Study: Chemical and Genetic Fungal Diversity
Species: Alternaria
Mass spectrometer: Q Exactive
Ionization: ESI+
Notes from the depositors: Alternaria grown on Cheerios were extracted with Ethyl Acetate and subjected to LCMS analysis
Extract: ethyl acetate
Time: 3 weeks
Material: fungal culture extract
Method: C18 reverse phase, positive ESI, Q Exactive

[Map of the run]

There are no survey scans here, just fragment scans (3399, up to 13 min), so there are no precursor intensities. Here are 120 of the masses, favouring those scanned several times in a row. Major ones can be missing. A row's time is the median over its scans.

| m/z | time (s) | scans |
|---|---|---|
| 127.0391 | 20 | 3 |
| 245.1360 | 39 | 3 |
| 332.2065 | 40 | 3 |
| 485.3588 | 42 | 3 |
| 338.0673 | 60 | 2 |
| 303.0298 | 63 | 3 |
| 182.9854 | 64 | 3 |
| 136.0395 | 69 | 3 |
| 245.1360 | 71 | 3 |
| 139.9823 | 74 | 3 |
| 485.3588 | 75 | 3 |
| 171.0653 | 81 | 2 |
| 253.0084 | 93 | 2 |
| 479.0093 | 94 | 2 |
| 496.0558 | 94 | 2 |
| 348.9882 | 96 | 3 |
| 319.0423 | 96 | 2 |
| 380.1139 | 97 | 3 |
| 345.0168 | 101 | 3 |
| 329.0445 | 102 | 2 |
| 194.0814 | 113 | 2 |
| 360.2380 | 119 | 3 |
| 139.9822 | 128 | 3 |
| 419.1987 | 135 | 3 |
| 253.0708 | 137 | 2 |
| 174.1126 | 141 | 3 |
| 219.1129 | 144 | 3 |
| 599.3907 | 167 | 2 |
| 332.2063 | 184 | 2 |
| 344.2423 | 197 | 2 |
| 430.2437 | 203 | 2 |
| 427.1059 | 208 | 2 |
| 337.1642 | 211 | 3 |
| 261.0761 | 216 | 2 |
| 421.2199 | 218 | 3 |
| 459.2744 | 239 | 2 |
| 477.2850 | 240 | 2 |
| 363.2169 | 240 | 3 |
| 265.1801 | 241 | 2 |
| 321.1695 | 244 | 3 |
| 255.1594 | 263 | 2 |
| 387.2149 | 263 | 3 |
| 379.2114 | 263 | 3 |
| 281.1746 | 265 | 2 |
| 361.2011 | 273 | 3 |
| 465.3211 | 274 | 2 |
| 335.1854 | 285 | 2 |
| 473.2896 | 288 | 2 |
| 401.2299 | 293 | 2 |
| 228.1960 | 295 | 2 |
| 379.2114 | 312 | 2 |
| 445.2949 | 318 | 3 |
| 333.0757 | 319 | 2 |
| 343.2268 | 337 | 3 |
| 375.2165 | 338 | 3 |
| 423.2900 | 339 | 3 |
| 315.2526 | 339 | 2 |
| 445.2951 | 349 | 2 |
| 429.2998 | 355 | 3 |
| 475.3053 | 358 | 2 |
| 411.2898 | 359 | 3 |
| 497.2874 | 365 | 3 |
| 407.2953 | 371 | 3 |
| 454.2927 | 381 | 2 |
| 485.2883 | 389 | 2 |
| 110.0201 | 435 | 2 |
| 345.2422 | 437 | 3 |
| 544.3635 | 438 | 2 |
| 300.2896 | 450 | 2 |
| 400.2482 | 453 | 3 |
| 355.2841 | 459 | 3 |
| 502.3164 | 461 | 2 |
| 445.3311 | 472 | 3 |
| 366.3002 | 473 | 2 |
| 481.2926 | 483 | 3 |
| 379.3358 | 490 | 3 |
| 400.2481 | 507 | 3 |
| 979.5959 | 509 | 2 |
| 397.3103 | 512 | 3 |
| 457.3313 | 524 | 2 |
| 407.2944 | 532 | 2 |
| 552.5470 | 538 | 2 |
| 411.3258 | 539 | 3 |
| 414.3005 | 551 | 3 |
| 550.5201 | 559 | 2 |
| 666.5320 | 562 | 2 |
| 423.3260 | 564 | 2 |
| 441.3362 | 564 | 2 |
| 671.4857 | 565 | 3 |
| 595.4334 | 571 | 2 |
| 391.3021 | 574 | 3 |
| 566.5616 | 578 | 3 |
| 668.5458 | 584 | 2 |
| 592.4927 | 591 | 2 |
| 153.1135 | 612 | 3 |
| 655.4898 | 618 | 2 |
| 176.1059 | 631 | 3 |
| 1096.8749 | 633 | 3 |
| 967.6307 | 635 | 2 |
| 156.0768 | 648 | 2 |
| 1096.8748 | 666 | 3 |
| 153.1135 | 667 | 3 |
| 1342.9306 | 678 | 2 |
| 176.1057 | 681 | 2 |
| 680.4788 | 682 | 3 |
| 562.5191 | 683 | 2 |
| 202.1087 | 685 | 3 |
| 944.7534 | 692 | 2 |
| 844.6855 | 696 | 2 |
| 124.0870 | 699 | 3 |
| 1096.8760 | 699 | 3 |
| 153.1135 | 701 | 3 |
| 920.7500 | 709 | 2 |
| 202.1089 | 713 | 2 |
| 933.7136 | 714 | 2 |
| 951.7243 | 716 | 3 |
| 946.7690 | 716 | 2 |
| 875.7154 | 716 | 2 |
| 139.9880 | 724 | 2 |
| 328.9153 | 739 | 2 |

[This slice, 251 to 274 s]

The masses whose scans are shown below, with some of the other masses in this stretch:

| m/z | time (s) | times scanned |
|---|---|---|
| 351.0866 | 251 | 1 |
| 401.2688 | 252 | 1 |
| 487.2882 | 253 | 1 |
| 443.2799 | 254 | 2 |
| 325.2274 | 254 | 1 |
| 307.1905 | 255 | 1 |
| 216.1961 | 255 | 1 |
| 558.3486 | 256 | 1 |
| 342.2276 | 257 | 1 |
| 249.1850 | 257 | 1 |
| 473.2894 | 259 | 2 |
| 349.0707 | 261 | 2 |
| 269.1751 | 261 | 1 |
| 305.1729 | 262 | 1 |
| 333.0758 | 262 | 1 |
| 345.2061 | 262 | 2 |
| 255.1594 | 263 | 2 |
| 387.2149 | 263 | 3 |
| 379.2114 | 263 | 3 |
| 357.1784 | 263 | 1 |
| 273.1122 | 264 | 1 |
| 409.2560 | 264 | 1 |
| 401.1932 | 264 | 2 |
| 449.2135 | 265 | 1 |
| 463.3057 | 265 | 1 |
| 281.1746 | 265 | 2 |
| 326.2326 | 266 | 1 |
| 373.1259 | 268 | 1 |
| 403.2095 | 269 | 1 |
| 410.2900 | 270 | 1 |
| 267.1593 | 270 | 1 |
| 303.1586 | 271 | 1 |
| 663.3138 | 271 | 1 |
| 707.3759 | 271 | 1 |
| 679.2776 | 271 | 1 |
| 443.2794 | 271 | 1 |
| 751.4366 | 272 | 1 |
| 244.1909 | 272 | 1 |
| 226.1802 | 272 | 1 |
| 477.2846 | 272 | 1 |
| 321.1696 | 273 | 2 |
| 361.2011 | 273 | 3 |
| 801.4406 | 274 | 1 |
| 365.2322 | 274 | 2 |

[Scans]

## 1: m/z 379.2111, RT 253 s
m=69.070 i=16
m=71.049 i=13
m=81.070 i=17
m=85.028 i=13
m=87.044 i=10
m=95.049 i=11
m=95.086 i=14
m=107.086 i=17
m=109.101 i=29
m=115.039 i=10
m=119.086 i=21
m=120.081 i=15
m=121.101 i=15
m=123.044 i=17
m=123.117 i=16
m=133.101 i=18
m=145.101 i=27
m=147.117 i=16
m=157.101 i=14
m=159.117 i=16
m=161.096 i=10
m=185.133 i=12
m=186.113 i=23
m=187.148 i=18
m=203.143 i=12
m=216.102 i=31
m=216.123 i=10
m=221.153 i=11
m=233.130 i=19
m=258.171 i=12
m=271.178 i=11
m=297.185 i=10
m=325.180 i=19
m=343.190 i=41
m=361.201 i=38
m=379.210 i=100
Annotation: Precursor loses H2O to 361.201, 2 H2O to 343.190, 3 H2O to 325.180. Fragments with one fitting formula: 159.117 C12H15+, 157.101 C12H13+, 147.117 C11H15+, 145.101 C11H13+, 133.101 C10H13+, 123.117 C9H15+, 123.044 C7H7O2+, 120.081 C8H10N+, 119.086 C9H11+, 115.039 C5H7O3+, 109.101 C8H13+, 107.086 C8H11+, 95.086 C7H11+, 95.049 C6H7O+, 87.044 C4H7O2+, 85.028 C4H5O2+, 81.070 C6H9+, 71.049 C4H7O+, 69.070 C5H9+. Commonly read as 120.081 (phenylalanine immonium), though other structures fit.

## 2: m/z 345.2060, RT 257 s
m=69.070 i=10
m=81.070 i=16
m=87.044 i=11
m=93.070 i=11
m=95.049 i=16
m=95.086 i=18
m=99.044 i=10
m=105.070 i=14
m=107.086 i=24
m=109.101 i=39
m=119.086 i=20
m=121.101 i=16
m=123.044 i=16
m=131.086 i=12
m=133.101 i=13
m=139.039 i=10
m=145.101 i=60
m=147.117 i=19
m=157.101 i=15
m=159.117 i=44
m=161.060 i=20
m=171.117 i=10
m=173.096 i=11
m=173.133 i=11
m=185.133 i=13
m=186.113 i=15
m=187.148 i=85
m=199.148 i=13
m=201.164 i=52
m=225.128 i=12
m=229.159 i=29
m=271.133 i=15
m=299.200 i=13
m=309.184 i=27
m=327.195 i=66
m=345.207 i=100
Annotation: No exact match. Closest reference: 7-hydroxy-10-(hydroxymethyl)-4,8,11,15-tetramethylbicyclo[11.2.0]pentadeca-4,8,14-trien-6-one, CC1=CC(=O)C(O)C(C)=CC(CO)C(C)CC2C=C(C)C2CC1 ([M+H-H2O]+ 301.2162), shifted by +43.9898 (+CO2). That gives C21H29O4+. The link is tentative.
Peak formulas, by exact mass: 345.207 = precursor | 327.195 = C21H27O3+ loss of H2O | 309.184 = C21H25O2+ loss of 2 H2O | 271.133 = C17H19O3+ loss of C4H10O | 201.164 = C15H21+ loss of C6H8O4 | 199.148 = C15H19+ loss of C6H10O4 | 187.148 = C14H19+ loss of C7H10O4 | 185.133 = C14H17+ loss of C7H12O4 | 173.133 = C13H17+ loss of C8H12O4 | 171.117 = C13H15+ loss of C8H14O4 | 159.117 = C12H15+ loss of C9H14O4 | 157.101 = C12H13+ loss of C9H16O4 | 147.117 = C11H15+ loss of C10H14O4 | 145.101 = C11H13+ | 133.101 = C10H13+ | 131.086 = C10H11+ | 123.044 = C7H7O2+ | 119.086 = C9H11+ | 109.101 = C8H13+ | 107.086 = C8H11+ | 105.070 = C8H9+ | 99.044 = C5H7O2+ | 95.086 = C7H11+ | 93.070 = C7H9+ | 81.070 = C6H9+ | 69.070 = C5H9+

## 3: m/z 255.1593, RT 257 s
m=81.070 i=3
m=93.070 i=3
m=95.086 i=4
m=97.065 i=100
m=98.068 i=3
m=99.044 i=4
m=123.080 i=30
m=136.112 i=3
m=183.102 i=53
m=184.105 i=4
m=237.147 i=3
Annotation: Ion formula probably C14H23O4+.
Peak formulas, by exact mass: 183.102 = C10H15O3+ loss of C4H8O | 123.080 = C8H11O+ loss of C6H12O3 | 97.065 = C6H9O+ loss of C8H14O3

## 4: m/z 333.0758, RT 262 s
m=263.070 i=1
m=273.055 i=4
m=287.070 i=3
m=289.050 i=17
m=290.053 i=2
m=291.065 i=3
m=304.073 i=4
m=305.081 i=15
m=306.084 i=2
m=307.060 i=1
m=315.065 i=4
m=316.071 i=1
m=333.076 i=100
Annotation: The ion is C20H13O5+.
Peak formulas, by exact mass: 333.076 = precursor | 315.065 = C20H11O4+ loss of H2O | 305.081 = C19H13O4+ loss of CO | 304.073 = C19H12O4+• | 291.065 = C18H11O4+ loss of C2H2O | 287.070 = C19H11O3+ loss of CH2O2 | 263.070 = C17H11O3+ loss of C3H2O2

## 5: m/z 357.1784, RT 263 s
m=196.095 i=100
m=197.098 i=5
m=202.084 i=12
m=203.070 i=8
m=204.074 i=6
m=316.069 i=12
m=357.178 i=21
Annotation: Ion C18H26N2NaO4+, likely [M+Na]+ of C18H26N2O4; structure open. Likely class: Carboxylic acids and derivatives.
Structure candidates for C18H26N2O4 [M+Na]+, most likely first: Simplicilliumtide H, CCC(C)C(NC(C)=O)C(=O)N(C)C(Cc1ccccc1)C(=O)O, p=0.28 | CC(=O)NC(CC(C)C)C(=O)N(C)C(Cc1ccccc1)C(=O)O (in silico), p=0.10 | CC(NC(=O)C(C)(C)C)C(=O)N(C)C(Cc1ccccc1)C(=O)O, p=0.06 | something else, p=0.56
Peak formulas, by exact mass: 357.178 = precursor | 203.070 = C12H11O3+ loss of C6H15N2NaO | 202.084 = C10H13NNaO2+ loss of C8H13NO2 | 196.095 = C8H15NNaO3+ loss of C10H11NO

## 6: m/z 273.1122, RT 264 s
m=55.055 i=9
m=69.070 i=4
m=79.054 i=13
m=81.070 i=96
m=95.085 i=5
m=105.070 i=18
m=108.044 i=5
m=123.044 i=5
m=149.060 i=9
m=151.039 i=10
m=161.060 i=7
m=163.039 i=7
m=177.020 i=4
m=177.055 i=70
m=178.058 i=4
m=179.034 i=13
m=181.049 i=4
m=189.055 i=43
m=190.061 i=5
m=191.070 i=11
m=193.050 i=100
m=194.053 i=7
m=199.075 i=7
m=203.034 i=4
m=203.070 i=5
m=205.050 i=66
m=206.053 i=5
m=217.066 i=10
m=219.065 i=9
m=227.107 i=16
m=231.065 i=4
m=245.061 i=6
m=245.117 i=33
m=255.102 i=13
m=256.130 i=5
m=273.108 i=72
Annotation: The ion is C16H17O4+.
Peak formulas, by exact mass: 255.102 = C16H15O3+ loss of H2O | 245.117 = C15H17O3+ loss of CO | 231.065 = C13H11O4+ loss of C3H6 | 227.107 = C15H15O2+ loss of CH2O2 | 219.065 = C12H11O4+ loss of C4H6 | 205.050 = C11H9O4+ loss of C5H8 | 203.070 = C12H11O3+ loss of C4H6O | 199.075 = C13H11O2+ loss of C3H6O2 | 193.050 = C10H9O4+ loss of C6H8 | 191.070 = C11H11O3+ loss of C5H6O | 189.055 = C11H9O3+ loss of C5H8O | 181.049 = C9H9O4+ loss of C7H8 | 179.034 = C9H7O4+ loss of C7H10 | 177.055 = C10H9O3+ loss of C6H8O | 163.039 = C9H7O3+ loss of C7H10O | 161.060 = C10H9O2+ loss of C6H8O2 | 151.039 = C8H7O3+ loss of C8H10O | 149.060 = C9H9O2+ loss of C7H8O2 | 123.044 = C7H7O2+ loss of C9H10O2 | 105.070 = C8H9+ loss of C8H8O4 | 95.085 = C7H11+ loss of C9H6O4 | 81.070 = C6H9+ loss of C10H8O4 | 79.054 = C6H7+ loss of C10H10O4 | 69.070 = C5H9+ | 55.055 = C4H7+

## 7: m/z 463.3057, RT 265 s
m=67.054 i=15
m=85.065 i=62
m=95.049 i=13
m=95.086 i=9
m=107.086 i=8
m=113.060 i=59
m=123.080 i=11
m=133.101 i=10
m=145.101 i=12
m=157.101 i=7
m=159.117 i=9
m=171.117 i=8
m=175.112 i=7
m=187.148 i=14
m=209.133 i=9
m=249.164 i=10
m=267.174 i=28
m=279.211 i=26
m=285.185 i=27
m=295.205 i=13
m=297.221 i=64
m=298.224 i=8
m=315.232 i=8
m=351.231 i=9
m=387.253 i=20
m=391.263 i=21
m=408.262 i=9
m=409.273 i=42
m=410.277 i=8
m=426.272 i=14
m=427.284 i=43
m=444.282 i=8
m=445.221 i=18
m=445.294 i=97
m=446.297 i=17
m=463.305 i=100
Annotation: The ion is C27H43O6+. Likely class: Steroids and steroid derivatives.
Peak formulas, by exact mass: 463.305 = precursor | 445.294 = C27H41O5+ loss of H2O | 427.284 = C27H39O4+ loss of 2 H2O | 409.273 = C27H37O3+ loss of 3 H2O | 391.263 = C27H35O2+ | 387.253 = C24H35O4+ loss of C3H8O2 | 351.231 = C24H31O2+ | 315.232 = C21H31O2+ loss of C6H12O4 | 297.221 = C21H29O+ loss of C6H14O5 | 285.185 = C19H25O2+ loss of C8H18O4 | 249.164 = C19H21+ | 209.133 = C16H17+ | 187.148 = C14H19+ | 175.112 = C12H15O+ | 171.117 = C13H15+ | 159.117 = C12H15+ | 157.101 = C12H13+ | 145.101 = C11H13+ | 133.101 = C10H13+ | 123.080 = C8H11O+ | 113.060 = C6H9O2+ | 107.086 = C8H11+ | 95.086 = C7H11+ | 95.049 = C6H7O+ | 85.065 = C5H9O+ | 67.054 = C5H7+

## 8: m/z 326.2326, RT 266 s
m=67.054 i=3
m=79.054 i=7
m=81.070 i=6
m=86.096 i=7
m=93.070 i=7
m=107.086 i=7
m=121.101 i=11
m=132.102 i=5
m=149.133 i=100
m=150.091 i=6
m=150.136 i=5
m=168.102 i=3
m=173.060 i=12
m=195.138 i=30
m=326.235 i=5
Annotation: The ion is C18H32NO4+.
Peak formulas, by exact mass: 326.235 = precursor | 195.138 = C12H19O2+ loss of C6H13NO2 | 173.060 = C11H9O2+ | 150.091 = C9H12NO+ loss of C9H20O3 | 149.133 = C11H17+ loss of C7H15NO4 | 132.102 = C6H14NO2+ loss of C12H18O2 | 107.086 = C8H11+ | 93.070 = C7H9+ | 86.096 = C5H12N+ | 81.070 = C6H9+ | 79.054 = C6H7+

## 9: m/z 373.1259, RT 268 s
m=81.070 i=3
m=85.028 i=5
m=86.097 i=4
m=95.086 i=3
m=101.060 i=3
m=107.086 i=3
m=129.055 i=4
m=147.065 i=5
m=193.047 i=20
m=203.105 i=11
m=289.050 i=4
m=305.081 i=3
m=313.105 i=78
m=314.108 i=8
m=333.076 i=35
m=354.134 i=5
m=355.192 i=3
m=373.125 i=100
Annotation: Ion C18H22NaO7+, likely [M+Na]+ of C18H22O7; structure open.
Peak formulas, by exact mass: 373.125 = precursor | 313.105 = C16H18NaO5+ loss of C2H4O2 | 203.105 = C11H16NaO2+ loss of C7H6O5 | 193.047 = C8H10NaO4+ loss of C10H12O3 | 147.065 = C6H11O4+ | 129.055 = C6H9O3+ | 95.086 = C7H11+ | 85.028 = C4H5O2+

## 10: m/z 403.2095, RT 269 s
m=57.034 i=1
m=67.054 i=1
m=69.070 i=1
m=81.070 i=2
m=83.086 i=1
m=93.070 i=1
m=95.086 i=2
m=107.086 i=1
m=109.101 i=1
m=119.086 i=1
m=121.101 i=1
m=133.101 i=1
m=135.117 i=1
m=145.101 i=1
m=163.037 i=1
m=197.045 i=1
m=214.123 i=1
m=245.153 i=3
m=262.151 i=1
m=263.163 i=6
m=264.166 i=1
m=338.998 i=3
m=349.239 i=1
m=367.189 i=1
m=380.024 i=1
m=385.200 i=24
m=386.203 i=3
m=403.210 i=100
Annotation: Ion C21H32NaO6+, likely [M+Na]+ of C21H32O6; structure open.
Peak formulas, by exact mass: 403.210 = precursor | 385.200 = C21H30NaO5+ loss of H2O | 263.163 = C14H24NaO3+ loss of C7H8O3 | 163.037 = C7H8NaO3+ | 145.101 = C11H13+ | 109.101 = C8H13+ | 107.086 = C8H11+ | 95.086 = C7H11+ | 93.070 = C7H9+ | 81.070 = C6H9+ | 69.070 = C5H9+

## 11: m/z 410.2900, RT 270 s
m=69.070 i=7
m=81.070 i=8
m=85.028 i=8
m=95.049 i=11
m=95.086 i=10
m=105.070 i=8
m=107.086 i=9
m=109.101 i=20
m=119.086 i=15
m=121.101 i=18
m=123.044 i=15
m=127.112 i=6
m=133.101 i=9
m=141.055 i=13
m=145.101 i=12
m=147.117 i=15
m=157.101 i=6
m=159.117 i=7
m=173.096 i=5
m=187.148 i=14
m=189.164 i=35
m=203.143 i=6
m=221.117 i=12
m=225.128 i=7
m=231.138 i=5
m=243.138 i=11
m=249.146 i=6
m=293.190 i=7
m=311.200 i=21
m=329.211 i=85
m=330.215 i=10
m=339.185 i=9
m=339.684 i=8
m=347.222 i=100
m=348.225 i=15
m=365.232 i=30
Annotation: Ion C23H40NO5+, likely [M+NH4]+ of C23H36O5; structure open. Likely class: Prenol lipids.
Peak formulas, by exact mass: 365.232 = C21H33O5+ loss of C2H7N | 347.222 = C21H31O4+ | 329.211 = C21H29O3+ | 311.200 = C21H27O2+ | 293.190 = C21H25O+ | 225.128 = C16H17O+ | 221.117 = C13H17O3+ loss of C10H23NO2 | 203.143 = C14H19O+ | 189.164 = C14H21+ | 187.148 = C14H19+ | 173.096 = C12H13O+ | 159.117 = C12H15+ | 157.101 = C12H13+ | 147.117 = C11H15+ | 145.101 = C11H13+ | 141.055 = C7H9O3+ | 133.101 = C10H13+ | 127.112 = C8H15O+ | 123.044 = C7H7O2+ | 119.086 = C9H11+ | 109.101 = C8H13+ | 107.086 = C8H11+ | 105.070 = C8H9+ | 95.086 = C7H11+ | 95.049 = C6H7O+ | 85.028 = C4H5O2+ | 81.070 = C6H9+ | 69.070 = C5H9+

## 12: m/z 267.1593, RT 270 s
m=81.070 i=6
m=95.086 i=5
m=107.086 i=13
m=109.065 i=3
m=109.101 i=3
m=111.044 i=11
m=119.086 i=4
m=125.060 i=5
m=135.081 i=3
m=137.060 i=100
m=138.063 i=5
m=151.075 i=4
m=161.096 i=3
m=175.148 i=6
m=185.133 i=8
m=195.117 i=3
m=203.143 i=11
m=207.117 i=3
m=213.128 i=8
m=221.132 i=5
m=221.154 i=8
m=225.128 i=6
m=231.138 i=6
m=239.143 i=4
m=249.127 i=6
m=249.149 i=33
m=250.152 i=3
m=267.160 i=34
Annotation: The ion is C15H23O4+.
Peak formulas, by exact mass: 267.160 = precursor | 249.149 = C15H21O3+ loss of H2O | 231.138 = C15H19O2+ loss of 2 H2O | 221.154 = C14H21O2+ loss of CH2O2 | 213.128 = C15H17O+ loss of 3 H2O | 203.143 = C14H19O+ loss of CH2O2 + H2O | 185.133 = C14H17+ | 175.148 = C13H19+ loss of C2H4O4 | 137.060 = C8H9O2+ loss of C7H14O2 | 125.060 = C7H9O2+ loss of C8H14O2 | 119.086 = C9H11+ loss of C6H12O4 | 111.044 = C6H7O2+ loss of C9H16O2 | 107.086 = C8H11+ loss of C7H12O4 | 95.086 = C7H11+ loss of C8H12O4 | 81.070 = C6H9+ loss of C9H14O4

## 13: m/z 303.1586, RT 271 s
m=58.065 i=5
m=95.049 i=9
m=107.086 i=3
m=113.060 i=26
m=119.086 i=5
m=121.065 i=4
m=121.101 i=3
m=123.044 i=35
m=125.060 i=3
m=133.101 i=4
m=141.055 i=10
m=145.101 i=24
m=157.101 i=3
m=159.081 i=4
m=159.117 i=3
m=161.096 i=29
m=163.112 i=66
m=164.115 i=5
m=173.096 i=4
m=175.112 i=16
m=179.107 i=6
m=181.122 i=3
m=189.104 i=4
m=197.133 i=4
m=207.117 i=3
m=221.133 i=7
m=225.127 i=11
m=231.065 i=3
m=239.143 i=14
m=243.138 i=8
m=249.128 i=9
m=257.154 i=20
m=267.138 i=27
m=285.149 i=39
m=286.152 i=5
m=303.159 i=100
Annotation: The ion is C18H23O4+.
Peak formulas, by exact mass: 303.159 = precursor | 285.149 = C18H21O3+ loss of H2O | 267.138 = C18H19O2+ loss of 2 H2O | 257.154 = C17H21O2+ loss of CH2O2 | 249.128 = C18H17O+ loss of 3 H2O | 243.138 = C16H19O2+ loss of C2H4O2 | 239.143 = C17H19O+ loss of CH2O2 + H2O | 231.065 = C13H11O4+ loss of C5H12 | 225.127 = C16H17O+ loss of C2H6O3 | 221.133 = C17H17+ | 207.117 = C16H15+ | 197.133 = C15H17+ loss of C3H6O4 | 181.122 = C11H17O2+ loss of C7H6O2 | 179.107 = C11H15O2+ loss of C7H8O2 | 175.112 = C12H15O+ loss of C6H8O3 | 173.096 = C12H13O+ loss of C6H10O3 | 163.112 = C11H15O+ loss of C7H8O3 | 161.096 = C11H13O+ loss of C7H10O3 | 159.117 = C12H15+ loss of C6H8O4 | 159.081 = C11H11O+ loss of C7H12O3 | 157.101 = C12H13+ loss of C6H10O4 | 145.101 = C11H13+ loss of C7H10O4 | 141.055 = C7H9O3+ loss of C11H14O | 133.101 = C10H13+ loss of C8H10O4 | 125.060 = C7H9O2+ loss of C11H14O2 | 123.044 = C7H7O2+ loss of C11H16O2 | 121.065 = C8H9O+ loss of C10H14O3 | 119.086 = C9H11+ loss of C9H12O4 | 113.060 = C6H9O2+ loss of C12H14O2 | 107.086 = C8H11+ loss of C10H12O4 | 95.049 = C6H7O+

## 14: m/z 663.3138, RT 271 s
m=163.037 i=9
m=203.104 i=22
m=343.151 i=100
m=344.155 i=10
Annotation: The ion is C36H48NaO10+.
Peak formulas, by exact mass: 343.151 = C18H24NaO5+ | 203.104 = C11H16NaO2+ | 163.037 = C7H8NaO3+

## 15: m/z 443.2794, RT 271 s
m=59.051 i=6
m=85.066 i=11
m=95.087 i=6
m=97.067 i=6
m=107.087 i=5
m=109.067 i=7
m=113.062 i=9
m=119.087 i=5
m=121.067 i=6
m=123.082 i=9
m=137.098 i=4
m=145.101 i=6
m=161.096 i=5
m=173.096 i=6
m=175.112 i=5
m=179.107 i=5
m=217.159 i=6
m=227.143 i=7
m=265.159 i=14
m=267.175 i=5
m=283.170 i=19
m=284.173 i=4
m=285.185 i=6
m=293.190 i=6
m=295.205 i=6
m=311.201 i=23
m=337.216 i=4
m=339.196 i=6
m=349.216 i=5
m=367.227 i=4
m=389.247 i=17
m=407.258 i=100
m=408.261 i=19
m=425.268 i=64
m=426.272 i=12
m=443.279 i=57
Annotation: The ion is C27H39O5+.
Peak formulas, by exact mass: 443.279 = precursor | 425.268 = C27H37O4+ loss of H2O | 407.258 = C27H35O3+ loss of 2 H2O | 389.247 = C27H33O2+ loss of 3 H2O | 367.227 = C24H31O3+ loss of C3H8O2 | 349.216 = C24H29O2+ | 339.196 = C22H27O3+ loss of C5H12O2 | 337.216 = C23H29O2+ loss of C4H10O3 | 311.201 = C21H27O2+ loss of C6H12O3 | 295.205 = C21H27O+ loss of C6H12O4 | 293.190 = C21H25O+ loss of C6H14O4 | 285.185 = C19H25O2+ loss of C8H14O3 | 283.170 = C19H23O2+ loss of C8H16O3 | 267.175 = C19H23O+ loss of C8H16O4 | 265.159 = C19H21O+ loss of C8H18O4 | 227.143 = C16H19O+ | 217.159 = C15H21O+ | 179.107 = C11H15O2+ | 175.112 = C12H15O+ | 173.096 = C12H13O+ | 161.096 = C11H13O+ | 145.101 = C11H13+

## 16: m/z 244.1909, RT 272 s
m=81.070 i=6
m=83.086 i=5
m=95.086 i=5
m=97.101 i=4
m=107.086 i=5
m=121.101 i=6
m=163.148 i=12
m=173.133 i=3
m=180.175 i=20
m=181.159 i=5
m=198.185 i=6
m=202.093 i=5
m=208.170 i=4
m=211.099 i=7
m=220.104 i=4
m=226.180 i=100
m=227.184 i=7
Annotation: Ion C13H26NO3+, likely [M+H]+ of C13H25NO3; structure open. Likely class: Fatty Acyls.
Structure candidates for C13H25NO3 [M+H]+, most likely first: 13-amino-13-oxotridecanoic acid, NC(=O)CCCCCCCCCCCC(=O)O (in silico), p=0.21 | something else, p=0.79
Peak formulas, by exact mass: 226.180 = C13H24NO2+ loss of H2O | 198.185 = C12H24NO+ loss of CH2O2 | 181.159 = C12H21O+ loss of CH5NO2 | 180.175 = C12H22N+ loss of CH2O2 + H2O | 163.148 = C12H19+ | 107.086 = C8H11+ | 95.086 = C7H11+ loss of C6H15NO3 | 83.086 = C6H11+ loss of C7H15NO3 | 81.070 = C6H9+ loss of C7H17NO3

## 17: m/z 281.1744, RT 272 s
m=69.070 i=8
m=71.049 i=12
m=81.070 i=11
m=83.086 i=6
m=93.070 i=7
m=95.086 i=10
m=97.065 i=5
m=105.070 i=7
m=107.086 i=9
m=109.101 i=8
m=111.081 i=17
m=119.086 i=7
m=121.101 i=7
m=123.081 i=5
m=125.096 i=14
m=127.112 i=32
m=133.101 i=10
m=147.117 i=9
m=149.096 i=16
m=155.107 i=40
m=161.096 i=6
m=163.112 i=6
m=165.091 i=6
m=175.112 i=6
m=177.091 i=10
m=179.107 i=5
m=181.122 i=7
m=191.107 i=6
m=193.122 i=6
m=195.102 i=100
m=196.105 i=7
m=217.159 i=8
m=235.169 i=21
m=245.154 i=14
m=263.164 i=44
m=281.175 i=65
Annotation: The ion is C16H25O4+.
Peak formulas, by exact mass: 281.175 = precursor | 263.164 = C16H23O3+ loss of H2O | 245.154 = C16H21O2+ loss of 2 H2O | 235.169 = C15H23O2+ loss of CH2O2 | 217.159 = C15H21O+ loss of CH2O2 + H2O | 195.102 = C11H15O3+ loss of C5H10O | 193.122 = C12H17O2+ loss of C4H8O2 | 191.107 = C12H15O2+ loss of C4H10O2 | 181.122 = C11H17O2+ loss of C5H8O2 | 179.107 = C11H15O2+ loss of C5H10O2 | 177.091 = C11H13O2+ loss of C5H12O2 | 175.112 = C12H15O+ loss of C4H10O3 | 165.091 = C10H13O2+ loss of C6H12O2 | 163.112 = C11H15O+ loss of C5H10O3 | 161.096 = C11H13O+ loss of C5H12O3 | 155.107 = C9H15O2+ loss of C7H10O2 | 149.096 = C10H13O+ loss of C6H12O3 | 147.117 = C11H15+ loss of C5H10O4 | 133.101 = C10H13+ loss of C6H12O4 | 127.112 = C8H15O+ loss of C8H10O3 | 125.096 = C8H13O+ loss of C8H12O3 | 123.081 = C8H11O+ loss of C8H14O3 | 119.086 = C9H11+ loss of C7H14O4 | 111.081 = C7H11O+ loss of C9H14O3 | 109.101 = C8H13+ loss of C8H12O4 | 107.086 = C8H11+ loss of C8H14O4 | 105.070 = C8H9+ loss of C8H16O4 | 97.065 = C6H9O+ loss of C10H16O3 | 95.086 = C7H11+ loss of C9H14O4 | 93.070 = C7H9+ loss of C9H16O4 | 83.086 = C6H11+ loss of C10H14O4 | 81.070 = C6H9+ | 71.049 = C4H7O+ | 69.070 = C5H9+

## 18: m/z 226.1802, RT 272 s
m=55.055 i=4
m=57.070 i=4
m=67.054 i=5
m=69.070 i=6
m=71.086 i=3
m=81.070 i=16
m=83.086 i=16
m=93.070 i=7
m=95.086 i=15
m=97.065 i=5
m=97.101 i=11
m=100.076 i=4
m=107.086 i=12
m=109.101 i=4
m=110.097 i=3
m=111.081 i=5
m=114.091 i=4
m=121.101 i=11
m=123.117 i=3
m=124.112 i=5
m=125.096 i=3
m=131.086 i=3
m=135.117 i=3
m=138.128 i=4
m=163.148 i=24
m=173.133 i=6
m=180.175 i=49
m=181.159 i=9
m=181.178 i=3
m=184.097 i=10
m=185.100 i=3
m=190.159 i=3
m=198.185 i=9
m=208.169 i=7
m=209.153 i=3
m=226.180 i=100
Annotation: Appears at about the same time as scan 16, and the two masses fit one molecule, C13H25NO3, as [M+H]+ there and [M+H-H2O]+ here. The ion is then C13H24NO2+.
Peak formulas, by exact mass: 226.180 = precursor | 209.153 = C13H21O2+ loss of NH3 | 208.169 = C13H22NO+ loss of H2O | 198.185 = C12H24NO+ loss of CO | 190.159 = C13H20N+ loss of 2 H2O | 181.159 = C12H21O+ loss of CH3NO | 180.175 = C12H22N+ loss of CH2O2 | 173.133 = C13H17+ loss of 2 H2O + NH3 | 163.148 = C12H19+ loss of CH5NO2 | 138.128 = C9H16N+ loss of C4H8O2 | 135.117 = C10H15+ loss of C3H9NO2 | 131.086 = C10H11+ | 125.096 = C8H13O+ loss of C5H11NO | 124.112 = C8H14N+ loss of C5H10O2 | 123.117 = C9H15+ loss of C4H9NO2 | 114.091 = C6H12NO+ loss of C7H12O | 111.081 = C7H11O+ loss of C6H13NO | 110.097 = C7H12N+ loss of C6H12O2 | 109.101 = C8H13+ loss of C5H11NO2 | 107.086 = C8H11+ loss of C5H13NO2 | 100.076 = C5H10NO+ loss of C8H14O | 97.101 = C7H13+ loss of C6H11NO2 | 97.065 = C6H9O+ loss of C7H15NO | 95.086 = C7H11+ loss of C6H13NO2 | 93.070 = C7H9+ loss of C6H15NO2 | 83.086 = C6H11+ loss of C7H13NO2 | 81.070 = C6H9+ loss of C7H15NO2 | 71.086 = C5H11+ loss of C8H13NO2 | 69.070 = C5H9+ loss of C8H15NO2 | 67.054 = C5H7+ loss of C8H17NO2 | 57.070 = C4H9+ loss of C9H15NO2 | 55.055 = C4H7+ loss of C9H17NO2

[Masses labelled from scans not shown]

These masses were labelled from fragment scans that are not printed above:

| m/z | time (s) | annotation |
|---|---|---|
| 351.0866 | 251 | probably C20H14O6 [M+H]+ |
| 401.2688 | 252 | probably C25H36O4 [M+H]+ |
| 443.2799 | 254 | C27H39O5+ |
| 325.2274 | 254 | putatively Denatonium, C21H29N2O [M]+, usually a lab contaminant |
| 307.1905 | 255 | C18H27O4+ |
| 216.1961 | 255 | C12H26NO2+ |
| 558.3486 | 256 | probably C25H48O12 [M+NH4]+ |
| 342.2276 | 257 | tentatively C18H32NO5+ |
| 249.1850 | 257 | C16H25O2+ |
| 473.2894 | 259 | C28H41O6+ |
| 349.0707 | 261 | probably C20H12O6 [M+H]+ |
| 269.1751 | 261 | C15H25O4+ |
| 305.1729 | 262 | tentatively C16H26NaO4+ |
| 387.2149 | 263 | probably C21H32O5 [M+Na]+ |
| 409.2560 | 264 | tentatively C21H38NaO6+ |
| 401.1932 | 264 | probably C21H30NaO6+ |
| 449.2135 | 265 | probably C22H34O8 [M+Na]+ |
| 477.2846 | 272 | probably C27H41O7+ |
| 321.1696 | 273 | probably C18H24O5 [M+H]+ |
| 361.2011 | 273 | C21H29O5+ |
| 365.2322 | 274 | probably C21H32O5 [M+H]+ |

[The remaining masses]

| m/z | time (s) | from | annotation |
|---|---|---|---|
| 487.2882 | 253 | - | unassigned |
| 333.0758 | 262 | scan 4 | C20H13O5+ |
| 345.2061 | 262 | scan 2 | C21H29O4+ |
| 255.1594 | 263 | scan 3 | tentatively C14H23O4+ |
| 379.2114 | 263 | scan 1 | unassigned |
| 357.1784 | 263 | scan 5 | probably C18H26N2O4 [M+Na]+ |
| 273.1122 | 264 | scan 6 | C16H17O4+ |
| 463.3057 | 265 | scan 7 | C27H43O6+ |
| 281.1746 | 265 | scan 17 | C16H25O4+ |
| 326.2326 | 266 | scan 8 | C18H32NO4+ |
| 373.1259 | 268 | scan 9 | probably C18H22O7 [M+Na]+ |
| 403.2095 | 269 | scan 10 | probably C21H32O6 [M+Na]+ |
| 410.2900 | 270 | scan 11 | probably C23H36O5 [M+NH4]+ |
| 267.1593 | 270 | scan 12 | C15H23O4+ |
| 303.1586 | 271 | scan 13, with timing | probably [M+H-H2O]+ of the molecule that gives 321.1696 (C18H24O5) |
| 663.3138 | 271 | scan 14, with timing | probably [2M+Na]+ of the molecule that gives 321.1696 (C18H24O5) |
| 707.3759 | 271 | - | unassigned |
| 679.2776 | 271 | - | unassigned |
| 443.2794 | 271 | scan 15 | C27H39O5+ |
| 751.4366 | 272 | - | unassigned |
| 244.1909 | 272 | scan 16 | probably C13H25NO3 [M+H]+ |
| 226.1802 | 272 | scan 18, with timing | probably [M+H-H2O]+ of the molecule that gives 244.1909 (C13H25NO3) |
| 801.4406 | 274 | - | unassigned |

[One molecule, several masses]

- At 272 s, 2 masses probably come from one molecule, C13H25NO3: 244.1909 [M+H]+ and 226.1802 [M+H-H2O]+.
- At 273 s, 3 masses probably come from one molecule, C18H24O5: 321.1696 [M+H]+, 303.1586 [M+H-H2O]+ and 663.3138 [2M+Na]+.